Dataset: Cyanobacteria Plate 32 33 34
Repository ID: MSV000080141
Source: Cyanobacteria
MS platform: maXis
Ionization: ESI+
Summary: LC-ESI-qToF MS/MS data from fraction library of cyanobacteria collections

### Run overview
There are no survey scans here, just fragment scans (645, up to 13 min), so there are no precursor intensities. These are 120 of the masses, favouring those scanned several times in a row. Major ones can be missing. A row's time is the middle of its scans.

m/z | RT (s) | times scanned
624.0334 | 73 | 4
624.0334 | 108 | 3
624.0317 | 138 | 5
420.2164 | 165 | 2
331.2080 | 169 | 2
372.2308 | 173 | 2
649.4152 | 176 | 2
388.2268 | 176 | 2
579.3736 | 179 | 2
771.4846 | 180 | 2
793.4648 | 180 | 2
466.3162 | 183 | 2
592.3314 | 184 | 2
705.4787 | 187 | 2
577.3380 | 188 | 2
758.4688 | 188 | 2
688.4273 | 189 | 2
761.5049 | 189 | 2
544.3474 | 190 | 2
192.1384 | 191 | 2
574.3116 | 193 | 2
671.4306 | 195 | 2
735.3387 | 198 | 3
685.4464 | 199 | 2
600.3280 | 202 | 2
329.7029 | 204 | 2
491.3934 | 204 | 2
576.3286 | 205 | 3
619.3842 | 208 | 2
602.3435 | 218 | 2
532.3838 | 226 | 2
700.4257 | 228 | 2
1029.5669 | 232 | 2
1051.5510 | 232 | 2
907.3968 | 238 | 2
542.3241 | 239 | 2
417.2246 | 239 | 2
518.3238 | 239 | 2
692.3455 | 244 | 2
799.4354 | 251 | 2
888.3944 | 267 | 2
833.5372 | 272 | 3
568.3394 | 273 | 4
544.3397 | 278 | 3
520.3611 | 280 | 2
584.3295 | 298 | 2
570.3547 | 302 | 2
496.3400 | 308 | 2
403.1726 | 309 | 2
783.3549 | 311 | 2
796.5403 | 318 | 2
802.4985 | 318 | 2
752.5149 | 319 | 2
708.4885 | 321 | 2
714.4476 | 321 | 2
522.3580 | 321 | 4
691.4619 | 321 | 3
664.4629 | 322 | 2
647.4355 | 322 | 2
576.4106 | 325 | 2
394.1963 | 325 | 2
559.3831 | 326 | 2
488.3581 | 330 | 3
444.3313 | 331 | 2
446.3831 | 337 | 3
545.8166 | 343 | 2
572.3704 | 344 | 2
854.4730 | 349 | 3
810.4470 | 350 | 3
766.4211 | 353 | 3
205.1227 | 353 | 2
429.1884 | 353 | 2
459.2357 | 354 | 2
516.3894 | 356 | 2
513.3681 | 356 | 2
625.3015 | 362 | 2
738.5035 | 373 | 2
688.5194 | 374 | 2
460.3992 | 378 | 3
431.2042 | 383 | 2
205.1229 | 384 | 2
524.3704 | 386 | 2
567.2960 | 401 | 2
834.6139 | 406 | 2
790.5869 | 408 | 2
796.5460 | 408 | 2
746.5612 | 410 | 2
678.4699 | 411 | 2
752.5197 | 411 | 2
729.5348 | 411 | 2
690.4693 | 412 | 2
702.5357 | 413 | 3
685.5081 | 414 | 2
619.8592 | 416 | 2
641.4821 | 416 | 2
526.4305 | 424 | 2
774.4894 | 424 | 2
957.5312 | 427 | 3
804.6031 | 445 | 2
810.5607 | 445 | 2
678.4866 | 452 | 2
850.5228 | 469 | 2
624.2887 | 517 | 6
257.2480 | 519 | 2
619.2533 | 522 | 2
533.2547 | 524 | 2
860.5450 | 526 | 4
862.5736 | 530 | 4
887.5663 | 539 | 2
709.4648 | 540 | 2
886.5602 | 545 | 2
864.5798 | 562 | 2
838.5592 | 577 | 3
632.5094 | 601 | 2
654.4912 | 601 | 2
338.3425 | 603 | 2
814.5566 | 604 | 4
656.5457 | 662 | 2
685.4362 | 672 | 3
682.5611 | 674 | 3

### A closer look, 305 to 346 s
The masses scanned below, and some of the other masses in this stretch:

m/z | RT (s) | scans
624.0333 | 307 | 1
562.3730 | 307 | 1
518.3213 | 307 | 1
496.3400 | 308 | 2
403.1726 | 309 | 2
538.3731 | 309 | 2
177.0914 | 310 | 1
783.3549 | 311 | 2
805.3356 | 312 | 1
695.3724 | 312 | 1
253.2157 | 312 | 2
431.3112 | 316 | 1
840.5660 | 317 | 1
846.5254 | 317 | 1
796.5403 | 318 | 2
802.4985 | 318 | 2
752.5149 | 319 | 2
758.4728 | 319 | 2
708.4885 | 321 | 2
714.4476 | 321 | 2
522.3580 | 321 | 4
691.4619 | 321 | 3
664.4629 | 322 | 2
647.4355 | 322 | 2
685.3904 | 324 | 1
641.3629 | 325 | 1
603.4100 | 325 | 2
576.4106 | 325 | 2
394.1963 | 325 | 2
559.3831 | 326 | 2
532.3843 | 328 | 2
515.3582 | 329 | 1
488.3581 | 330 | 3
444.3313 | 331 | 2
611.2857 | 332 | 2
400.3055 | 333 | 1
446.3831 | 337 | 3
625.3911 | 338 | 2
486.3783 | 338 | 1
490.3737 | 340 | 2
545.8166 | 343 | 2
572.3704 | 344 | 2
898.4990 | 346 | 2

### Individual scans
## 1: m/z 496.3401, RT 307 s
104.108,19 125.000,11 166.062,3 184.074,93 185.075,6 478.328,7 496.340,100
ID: Lipid: LPC 16:0 (C24H50NO7P, [M+H]+). Branching and the place of the chain on the backbone are not determined.
Peak formulas, by exact mass: 104.108 C5H14NO+; 125.000 C2H6O4P+; 184.074 C5H15NO4P+; 478.328 C24H49NO6P+ (H2O lost); 496.340 C24H51NO7P+ (precursor)

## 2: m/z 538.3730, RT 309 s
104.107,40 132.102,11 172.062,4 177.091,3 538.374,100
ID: [M+H]+ of C30H51NO7; a weak lead is LDGCC 20:4, CCC=CCC=CCC=CCC=CCCCCCCC(=O)OCC(O)COC(OCC[N+](C)(C)C)C(=O)[O-] or something close to it. Confidence 0.68.
Peak formulas, by exact mass: 104.107 C5H14NO+; 132.102 C6H14NO2+; 172.062 C7H10NO4+; 177.091 C11H13O2+; 538.374 C30H52NO7+ (precursor)

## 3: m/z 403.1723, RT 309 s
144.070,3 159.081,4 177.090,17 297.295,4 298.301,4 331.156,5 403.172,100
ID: Ion formula probably C20H28NaO7+. Confidence 0.73.
Peak formulas, by exact mass: 159.081 C11H11O+; 177.090 C9H14NaO2+; 331.156 C19H23O5+; 403.172 C20H28NaO7+ (precursor)

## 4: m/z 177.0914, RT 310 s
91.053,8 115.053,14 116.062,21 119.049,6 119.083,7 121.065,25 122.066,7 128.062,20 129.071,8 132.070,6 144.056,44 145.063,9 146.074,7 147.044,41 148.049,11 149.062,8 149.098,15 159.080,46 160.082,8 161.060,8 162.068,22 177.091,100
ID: The ion is C11H13O2+. Confidence 1.00.
Peak formulas, by exact mass: 116.062 C9H8+•; 119.049 C8H7O+ (C3H6O lost); 121.065 C8H9O+ (C3H4O lost); 128.062 C10H8+•; 129.071 C10H9+ (CH4O2 lost); 144.056 C10H8O+•; 146.074 C10H10O+•; 147.044 C9H7O2+ (C2H6 lost); 159.080 C11H11O+ (H2O lost); 161.060 C10H9O2+ (CH4 lost); 162.068 C10H10O2+•; 177.091 C11H13O2+ (precursor)

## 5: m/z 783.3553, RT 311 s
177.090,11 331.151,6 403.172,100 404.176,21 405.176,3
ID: Ion formula probably C40H56NaO14+. Another ion of the same compound would help confirm this. Confidence 0.66.
Peak formulas, by exact mass: 177.090 C9H14NaO2+

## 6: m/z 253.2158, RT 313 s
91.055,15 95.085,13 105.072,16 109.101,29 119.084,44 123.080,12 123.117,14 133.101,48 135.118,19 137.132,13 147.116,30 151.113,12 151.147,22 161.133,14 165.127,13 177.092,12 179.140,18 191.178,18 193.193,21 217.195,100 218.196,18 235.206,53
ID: Ion C16H29O2+, likely [M+H]+ of C16H28O2; structure open. Confidence 0.74.
Peak formulas, by exact mass: 91.055 C7H7+; 95.085 C7H11+ (C9H18O2 lost); 109.101 C8H13+ (C8H16O2 lost); 123.080 C8H11O+ (C8H18O lost); 123.117 C9H15+ (C7H14O2 lost); 133.101 C10H13+; 135.118 C10H15+ (C6H14O2 lost); 151.113 C10H15O+ (C6H14O lost); 165.127 C11H17O+ (C5H12O lost); 217.195 C16H25+ (2 H2O lost); 235.206 C16H27O+ (H2O lost)
Ranked candidates for C16H28O2 [M+H]+: 5-[(Z)-dodec-5-enyl]oxolan-2-one, CCCCCCC=CCCCCC1CCC(=O)O1 (0.27); 6-[(Z)-undec-4-enyl]oxan-2-one, CCCCCCC=CCCCC1CCCC(=O)O1 (0.04); something else (0.69)

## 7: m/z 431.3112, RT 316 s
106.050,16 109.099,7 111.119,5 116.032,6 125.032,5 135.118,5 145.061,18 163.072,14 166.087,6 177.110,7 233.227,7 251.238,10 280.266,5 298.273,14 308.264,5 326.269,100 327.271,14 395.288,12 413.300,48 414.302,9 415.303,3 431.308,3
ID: Ion C22H43N2O6+, likely [M+H]+ of C22H42N2O6; structure open. Confidence 0.98. Likely class: Carboxylic acids and derivatives.
Peak formulas, by exact mass: 106.050 C3H8NO3+; 135.118 C10H15+; 145.061 C5H9N2O3+; 163.072 C5H11N2O4+; 166.087 C9H12NO2+; 233.227 C17H29+ (C5H14N2O6 lost); 251.238 C17H31O+ (C5H12N2O5 lost); 298.273 C18H36NO2+ (C4H7NO4 lost); 326.269 C19H36NO3+ (C3H7NO3 lost); 413.300 C22H41N2O5+ (H2O lost)
Ranked candidates for C22H42N2O6 [M+H]+: N-3-hydroxy-13-methyl-hexadecanoyl glycyl-serine, CC(C)CCCCCCCCCCCC(O)CC(=O)NCC(=O)NC(CO)C(=O)O (0.46); CCCCCCCCCCCCCCC(O)CC(=O)NCC(=O)NC(CO)C(=O)O (in silico) (0.04); something else (0.50)

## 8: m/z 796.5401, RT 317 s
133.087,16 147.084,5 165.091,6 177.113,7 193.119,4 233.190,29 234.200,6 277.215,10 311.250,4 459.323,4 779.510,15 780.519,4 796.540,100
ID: [M+NH4]+ of C40H74O14; a weak lead is CCCCCCCCc1ccc(OCCOCCOCCOCCOCCOCCOCCOCCOCCOCCOCCOCCOCCO)cc1 or something close to it. Confidence 0.51.
Peak formulas, by exact mass: 133.087 C6H13O3+; 165.091 C10H13O2+; 177.113 C8H17O4+; 233.190 C16H25O+; 277.215 C18H29O2+; 796.540 C40H78NO14+ (precursor)
Ranked candidates for C40H74O14 [M+NH4]+: CCCCCCCCc1ccc(OCCOCCOCCOCCOCCOCCOCCOCCOCCOCCOCCOCCOCCO)cc1 (0.43); Triton X-100.13, CC(C)(C)CC(C)(C)c1ccc(OCCOCCOCCOCCOCCOCCOCCOCCOCCOCCOCCOCCOCCO)cc1 (0.24); something else (0.33)

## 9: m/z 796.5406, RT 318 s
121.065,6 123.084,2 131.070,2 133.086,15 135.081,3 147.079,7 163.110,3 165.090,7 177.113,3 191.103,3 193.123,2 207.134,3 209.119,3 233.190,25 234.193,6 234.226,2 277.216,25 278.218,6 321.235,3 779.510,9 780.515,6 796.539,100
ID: The ion is C40H78NO14+. Confidence 0.92.
Peak formulas, by exact mass: 121.065 C8H9O+; 133.086 C6H13O3+; 135.081 C9H11O+; 177.113 C8H17O4+; 193.123 C12H17O2+; 209.119 C12H17O3+; 233.190 C16H25O+; 277.216 C18H29O2+; 780.515 C39H74NO14+ (CH4 lost); 796.539 C40H78NO14+ (precursor)

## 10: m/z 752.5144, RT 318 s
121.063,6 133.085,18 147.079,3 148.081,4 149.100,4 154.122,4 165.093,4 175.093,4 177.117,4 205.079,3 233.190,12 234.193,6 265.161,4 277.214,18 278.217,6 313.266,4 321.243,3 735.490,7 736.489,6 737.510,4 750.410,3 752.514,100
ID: Ion formula probably C38H74NO13+. This scan alone may not settle the call.

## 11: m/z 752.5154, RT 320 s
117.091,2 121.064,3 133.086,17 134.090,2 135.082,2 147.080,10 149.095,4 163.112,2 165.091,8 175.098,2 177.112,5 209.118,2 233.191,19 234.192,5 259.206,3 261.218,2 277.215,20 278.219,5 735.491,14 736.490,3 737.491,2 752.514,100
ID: Ion C38H74NO13+, likely [M+NH4]+ of C38H70O13; structure open. Confidence 0.97.
Peak formulas, by exact mass: 117.091 C6H13O2+; 121.064 C8H9O+; 133.086 C6H13O3+; 163.112 C11H15O+; 165.091 C10H13O2+; 175.098 C8H15O4+; 177.112 C8H17O4+; 209.118 C12H17O3+; 233.191 C16H25O+; 259.206 C18H27O+; 277.215 C18H29O2+; 735.491 C38H71O13+ (NH3 lost); 736.490 C37H70NO13+ (CH4 lost); 752.514 C38H74NO13+ (precursor)
Ranked candidates for C38H70O13 [M+NH4]+: CC(C)(C)CC(C)(C)c1ccc(OCCOCCOCCOCCOCCOCCOCCOCCOCCOCCOCCOCCO)cc1 (0.48); CCCCCCCCc1ccc(OCCOCCOCCOCCOCCOCCOCCOCCOCCOCCOCCOCCO)cc1 (0.12); something else (0.40)

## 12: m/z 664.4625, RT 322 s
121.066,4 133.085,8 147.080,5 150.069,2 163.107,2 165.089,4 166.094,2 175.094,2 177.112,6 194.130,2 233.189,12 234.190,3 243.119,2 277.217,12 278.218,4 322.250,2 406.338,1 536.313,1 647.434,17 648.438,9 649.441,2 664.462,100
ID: The ion is C34H66NO11+. This scan alone may not settle the call.

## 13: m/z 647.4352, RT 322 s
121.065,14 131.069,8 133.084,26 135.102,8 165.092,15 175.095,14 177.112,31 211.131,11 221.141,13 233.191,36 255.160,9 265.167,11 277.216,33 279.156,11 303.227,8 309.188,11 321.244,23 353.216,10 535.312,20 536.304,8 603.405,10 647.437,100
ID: [M+H]+ of C34H62O11; a weak lead is Oxtoxynol-10, CC(C)(C)CC(C)(C)c1ccc(OCCOCCOCCOCCOCCOCCOCCOCCOCCOCCO)cc1 or something close to it. Confidence 0.52.
Peak formulas, by exact mass: 121.065 C8H9O+; 135.102 C6H15O3+; 165.092 C10H13O2+; 177.112 C8H17O4+; 233.191 C16H25O+; 255.160 C14H23O4+; 265.167 C12H25O6+; 277.216 C18H29O2+; 309.188 C21H25O2+; 321.244 C20H33O3+; 353.216 C16H33O8+; 535.312 C26H47O11+ (C8H16 lost); 647.437 C34H63O11+ (precursor)
Ranked candidates for C34H62O11 [M+H]+: Oxtoxynol-10, CC(C)(C)CC(C)(C)c1ccc(OCCOCCOCCOCCOCCOCCOCCOCCOCCOCCO)cc1 (0.36); CCCCCC(C)(C)c1ccc(OCCOCCOCCOCCOCCOCCOCCOCCOCCOCCO)cc1 (0.06); CCCCCCCCc1ccc(OCCOCCOCCOCCOCCOCCOCCOCCOCCOCCO)cc1 (0.03); something else (0.55)

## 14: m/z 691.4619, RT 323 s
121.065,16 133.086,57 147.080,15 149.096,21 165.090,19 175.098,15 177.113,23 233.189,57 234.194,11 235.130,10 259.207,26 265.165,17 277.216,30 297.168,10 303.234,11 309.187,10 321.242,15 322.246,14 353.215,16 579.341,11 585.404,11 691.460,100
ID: Ion C36H67O12+, likely [M+H]+ of C36H66O12; structure open. Confidence 0.86.
Peak formulas, by exact mass: 121.065 C8H9O+; 133.086 C6H13O3+; 149.096 C10H13O+; 165.090 C10H13O2+; 175.098 C8H15O4+; 177.113 C8H17O4+; 233.189 C16H25O+; 259.207 C18H27O+; 265.165 C12H25O6+; 277.216 C18H29O2+; 303.234 C20H31O2+; 309.187 C21H25O2+; 321.242 C20H33O3+; 579.341 C28H51O12+ (C8H16 lost); 585.404 C32H57O9+ (C4H10O3 lost); 691.460 C36H67O12+ (precursor)

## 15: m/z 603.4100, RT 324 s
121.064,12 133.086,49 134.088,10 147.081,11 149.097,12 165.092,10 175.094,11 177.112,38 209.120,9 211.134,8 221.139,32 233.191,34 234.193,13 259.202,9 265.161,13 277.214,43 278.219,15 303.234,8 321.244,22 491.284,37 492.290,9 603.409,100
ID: By mass alone: 149.097 C10H13O+.

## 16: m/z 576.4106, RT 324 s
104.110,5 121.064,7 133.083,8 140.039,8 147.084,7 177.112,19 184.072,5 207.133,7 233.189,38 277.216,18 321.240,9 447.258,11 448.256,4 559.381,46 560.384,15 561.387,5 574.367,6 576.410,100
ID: The ion is C30H58NO9+. Confidence 1.00. Likely class: Benzene and substituted derivatives.
Peak formulas, by exact mass: 121.064 C8H9O+; 177.112 C8H17O4+; 233.189 C16H25O+; 277.216 C18H29O2+; 447.258 C22H39O9+ (C8H19N lost); 448.256 C21H38NO9+ (C9H20 lost); 576.410 C30H58NO9+ (precursor)

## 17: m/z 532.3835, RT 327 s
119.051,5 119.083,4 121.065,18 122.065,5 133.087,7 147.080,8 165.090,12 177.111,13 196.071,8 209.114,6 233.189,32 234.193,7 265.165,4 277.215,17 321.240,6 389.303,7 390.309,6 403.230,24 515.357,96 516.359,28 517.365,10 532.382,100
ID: Ion formula probably C28H54NO8+. Another ion of the same compound would help confirm this.

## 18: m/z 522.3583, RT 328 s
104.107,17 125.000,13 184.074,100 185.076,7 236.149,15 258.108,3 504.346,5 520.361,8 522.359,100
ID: Level 3: LPC 18:1 | C26H52NO7P | [M+H]+.
Peak formulas, by exact mass: 104.107 C5H14NO+; 125.000 C2H6O4P+; 184.074 C5H15NO4P+; 504.346 C26H51NO6P+ (H2O lost); 522.359 C26H53NO7P+ (precursor)

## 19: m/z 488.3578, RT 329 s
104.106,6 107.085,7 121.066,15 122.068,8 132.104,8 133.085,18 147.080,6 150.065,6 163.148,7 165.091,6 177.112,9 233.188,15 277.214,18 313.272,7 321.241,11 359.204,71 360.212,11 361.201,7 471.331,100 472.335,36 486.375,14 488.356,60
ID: The ion is C26H50NO7+. This scan alone may not settle the call.

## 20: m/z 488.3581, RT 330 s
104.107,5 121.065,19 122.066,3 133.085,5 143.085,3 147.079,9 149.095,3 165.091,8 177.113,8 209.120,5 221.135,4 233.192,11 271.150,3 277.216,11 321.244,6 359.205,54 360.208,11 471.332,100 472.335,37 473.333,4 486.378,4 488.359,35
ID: Likely CC(C)(C)CC(C)(C)c1ccc(OCCOCCOCCOCCOCCOCCO)cc1 (C26H46O7, [M+NH4]+). Confidence 0.75. Likely class: Benzene and substituted derivatives.
Peak formulas, by exact mass: 121.065 C8H9O+; 165.091 C10H13O2+; 233.192 C16H25O+ from *CCOc1ccc(C(C)(C)CC(C)(C)C)cc1; 359.205 C18H31O7+ from *c1ccc(OCCOCCOCCOCCOCCOCCO)cc1; 471.332 C26H47O7+ (NH3 lost); 488.359 C26H50NO7+ (precursor)
Ranked candidates for C26H46O7 [M+NH4]+: CC(C)(C)CC(C)(C)c1ccc(OCCOCCOCCOCCOCCOCCO)cc1 (0.75); something else (0.25)

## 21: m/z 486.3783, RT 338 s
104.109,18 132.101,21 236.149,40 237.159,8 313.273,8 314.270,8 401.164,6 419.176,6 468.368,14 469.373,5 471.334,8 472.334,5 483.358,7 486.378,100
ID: Ion formula probably C27H52NO6+. Confidence 0.69.
Peak formulas, by exact mass: 236.149 C10H22NO5+; 313.273 C19H37O3+ (C8H15NO3 lost); 314.270 C18H36NO3+ (C9H16O3 lost); 468.368 C27H50NO5+ (H2O lost); 486.378 C27H52NO6+ (precursor)

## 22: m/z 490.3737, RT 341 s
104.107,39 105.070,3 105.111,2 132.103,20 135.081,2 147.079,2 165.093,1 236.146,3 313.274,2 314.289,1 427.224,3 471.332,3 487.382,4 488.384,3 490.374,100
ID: [M+H]+ of C26H51NO7; probably LDGCC 16:0, CCCCCCCCCCCCCCCC(=O)OCC(O)COC(OCC[N+](C)(C)C)C(=O)[O-] or a near isomer. Confidence 0.78.
Peak formulas, by exact mass: 104.107 C5H14NO+; 105.070 C8H9+; 132.103 C6H14NO2+; 135.081 C9H11O+; 313.274 C19H37O3+ (C7H15NO4 lost); 490.374 C26H52NO7+ (precursor)

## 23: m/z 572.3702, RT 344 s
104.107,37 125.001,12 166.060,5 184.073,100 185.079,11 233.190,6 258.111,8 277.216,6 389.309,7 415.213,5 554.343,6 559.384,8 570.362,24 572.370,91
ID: Level 3: LPC 22:4 | C30H54NO7P | [M+H]+. Double-bond position and branching are not determined.
Peak formulas, by exact mass: 104.107 C5H14NO+; 125.001 C2H6O4P+; 184.073 C5H15NO4P+; 233.190 C16H25O+; 258.111 C8H21NO6P+; 277.216 C18H29O2+; 572.370 C30H55NO7P+ (precursor)

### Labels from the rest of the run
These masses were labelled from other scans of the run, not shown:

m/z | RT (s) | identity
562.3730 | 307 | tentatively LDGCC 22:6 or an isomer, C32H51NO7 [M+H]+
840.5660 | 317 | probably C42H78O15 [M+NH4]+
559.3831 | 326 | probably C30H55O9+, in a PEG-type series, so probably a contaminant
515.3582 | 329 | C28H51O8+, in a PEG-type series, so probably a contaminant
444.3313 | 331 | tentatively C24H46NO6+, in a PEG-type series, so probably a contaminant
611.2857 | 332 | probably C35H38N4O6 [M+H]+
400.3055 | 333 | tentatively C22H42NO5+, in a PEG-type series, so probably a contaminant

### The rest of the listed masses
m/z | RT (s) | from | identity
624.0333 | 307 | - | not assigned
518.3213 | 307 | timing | probably [M+Na]+ of the molecule that gives 496.3400 (LPC 16:0)
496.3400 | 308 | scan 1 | LPC 16:0, C24H50NO7P [M+H]+
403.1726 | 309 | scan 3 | tentatively C20H28NaO7+
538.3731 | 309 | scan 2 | tentatively LDGCC 20:4 or an isomer, C30H51NO7 [M+H]+
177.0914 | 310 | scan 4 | C11H13O2+
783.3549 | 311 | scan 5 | tentatively C40H56NaO14+
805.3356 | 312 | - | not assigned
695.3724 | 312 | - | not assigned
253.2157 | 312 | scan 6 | probably C16H28O2 [M+H]+
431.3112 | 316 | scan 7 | probably C22H42N2O6 [M+H]+
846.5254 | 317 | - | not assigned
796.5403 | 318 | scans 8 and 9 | tentatively CCCCCCCCc1ccc(OCCOCCOCCOCCOCCOCCOCCOCCOCCOCCOCCOCCOCCO)cc1 or an isomer, C40H74O14 [M+NH4]+, usually a lab contaminant
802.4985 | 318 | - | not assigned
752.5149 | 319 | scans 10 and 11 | probably C38H70O13 [M+NH4]+
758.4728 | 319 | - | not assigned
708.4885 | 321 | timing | probably [M+NH4]+ of the molecule that gives 691.4619 (C36H66O12), in a PEG-type series, so probably a contaminant
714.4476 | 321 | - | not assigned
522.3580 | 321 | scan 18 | LPC 18:1, C26H52NO7P [M+H]+
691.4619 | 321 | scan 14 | probably C36H66O12 [M+H]+, in a PEG-type series, so probably a contaminant
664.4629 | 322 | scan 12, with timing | probably [M+NH4]+ of the molecule that gives 647.4355 (tentatively Oxtoxynol-10 or an isomer), usually a lab contaminant
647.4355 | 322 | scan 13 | tentatively Oxtoxynol-10 or an isomer, C34H62O11 [M+H]+, usually a lab contaminant
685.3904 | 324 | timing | probably [M+K]+ of the molecule that gives 647.4355 (tentatively Oxtoxynol-10 or an isomer), usually a lab contaminant
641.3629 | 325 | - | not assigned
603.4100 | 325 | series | likely a PEG-type polymer or detergent, in a series 44.026 Da apart in neutral mass
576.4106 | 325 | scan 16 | C30H58NO9+, in a PEG-type series, so probably a contaminant
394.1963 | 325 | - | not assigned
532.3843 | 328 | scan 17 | tentatively C28H54NO8+, in a PEG-type series, so probably a contaminant
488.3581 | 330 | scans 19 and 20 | likely CC(C)(C)CC(C)(C)c1ccc(OCCOCCOCCOCCOCCOCCO)cc1, C26H46O7 [M+NH4]+, usually a lab contaminant
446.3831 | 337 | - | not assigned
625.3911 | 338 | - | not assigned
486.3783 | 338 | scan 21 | tentatively C27H52NO6+
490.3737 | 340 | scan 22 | likely LDGCC 16:0 or an isomer, C26H51NO7 [M+H]+
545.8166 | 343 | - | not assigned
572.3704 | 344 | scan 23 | LPC 22:4, C30H54NO7P [M+H]+
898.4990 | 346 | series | likely a PEG-type polymer or detergent, in a series 44.026 Da apart in neutral mass

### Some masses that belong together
- At 308 s, 2 masses probably come from one molecule, LPC 16:0 (C24H50NO7P): 496.3400 [M+H]+ and 518.3213 [M+Na]+.
- At 321 s, 2 masses probably come from one molecule, C36H66O12, in a PEG-type series, so probably a contaminant: 691.4619 [M+H]+ and 708.4885 [M+NH4]+.
- At 322 s, 3 masses probably come from one molecule, tentatively Oxtoxynol-10 or an isomer (C34H62O11), usually a lab contaminant: 647.4355 [M+H]+, 664.4629 [M+NH4]+ and 685.3904 [M+K]+.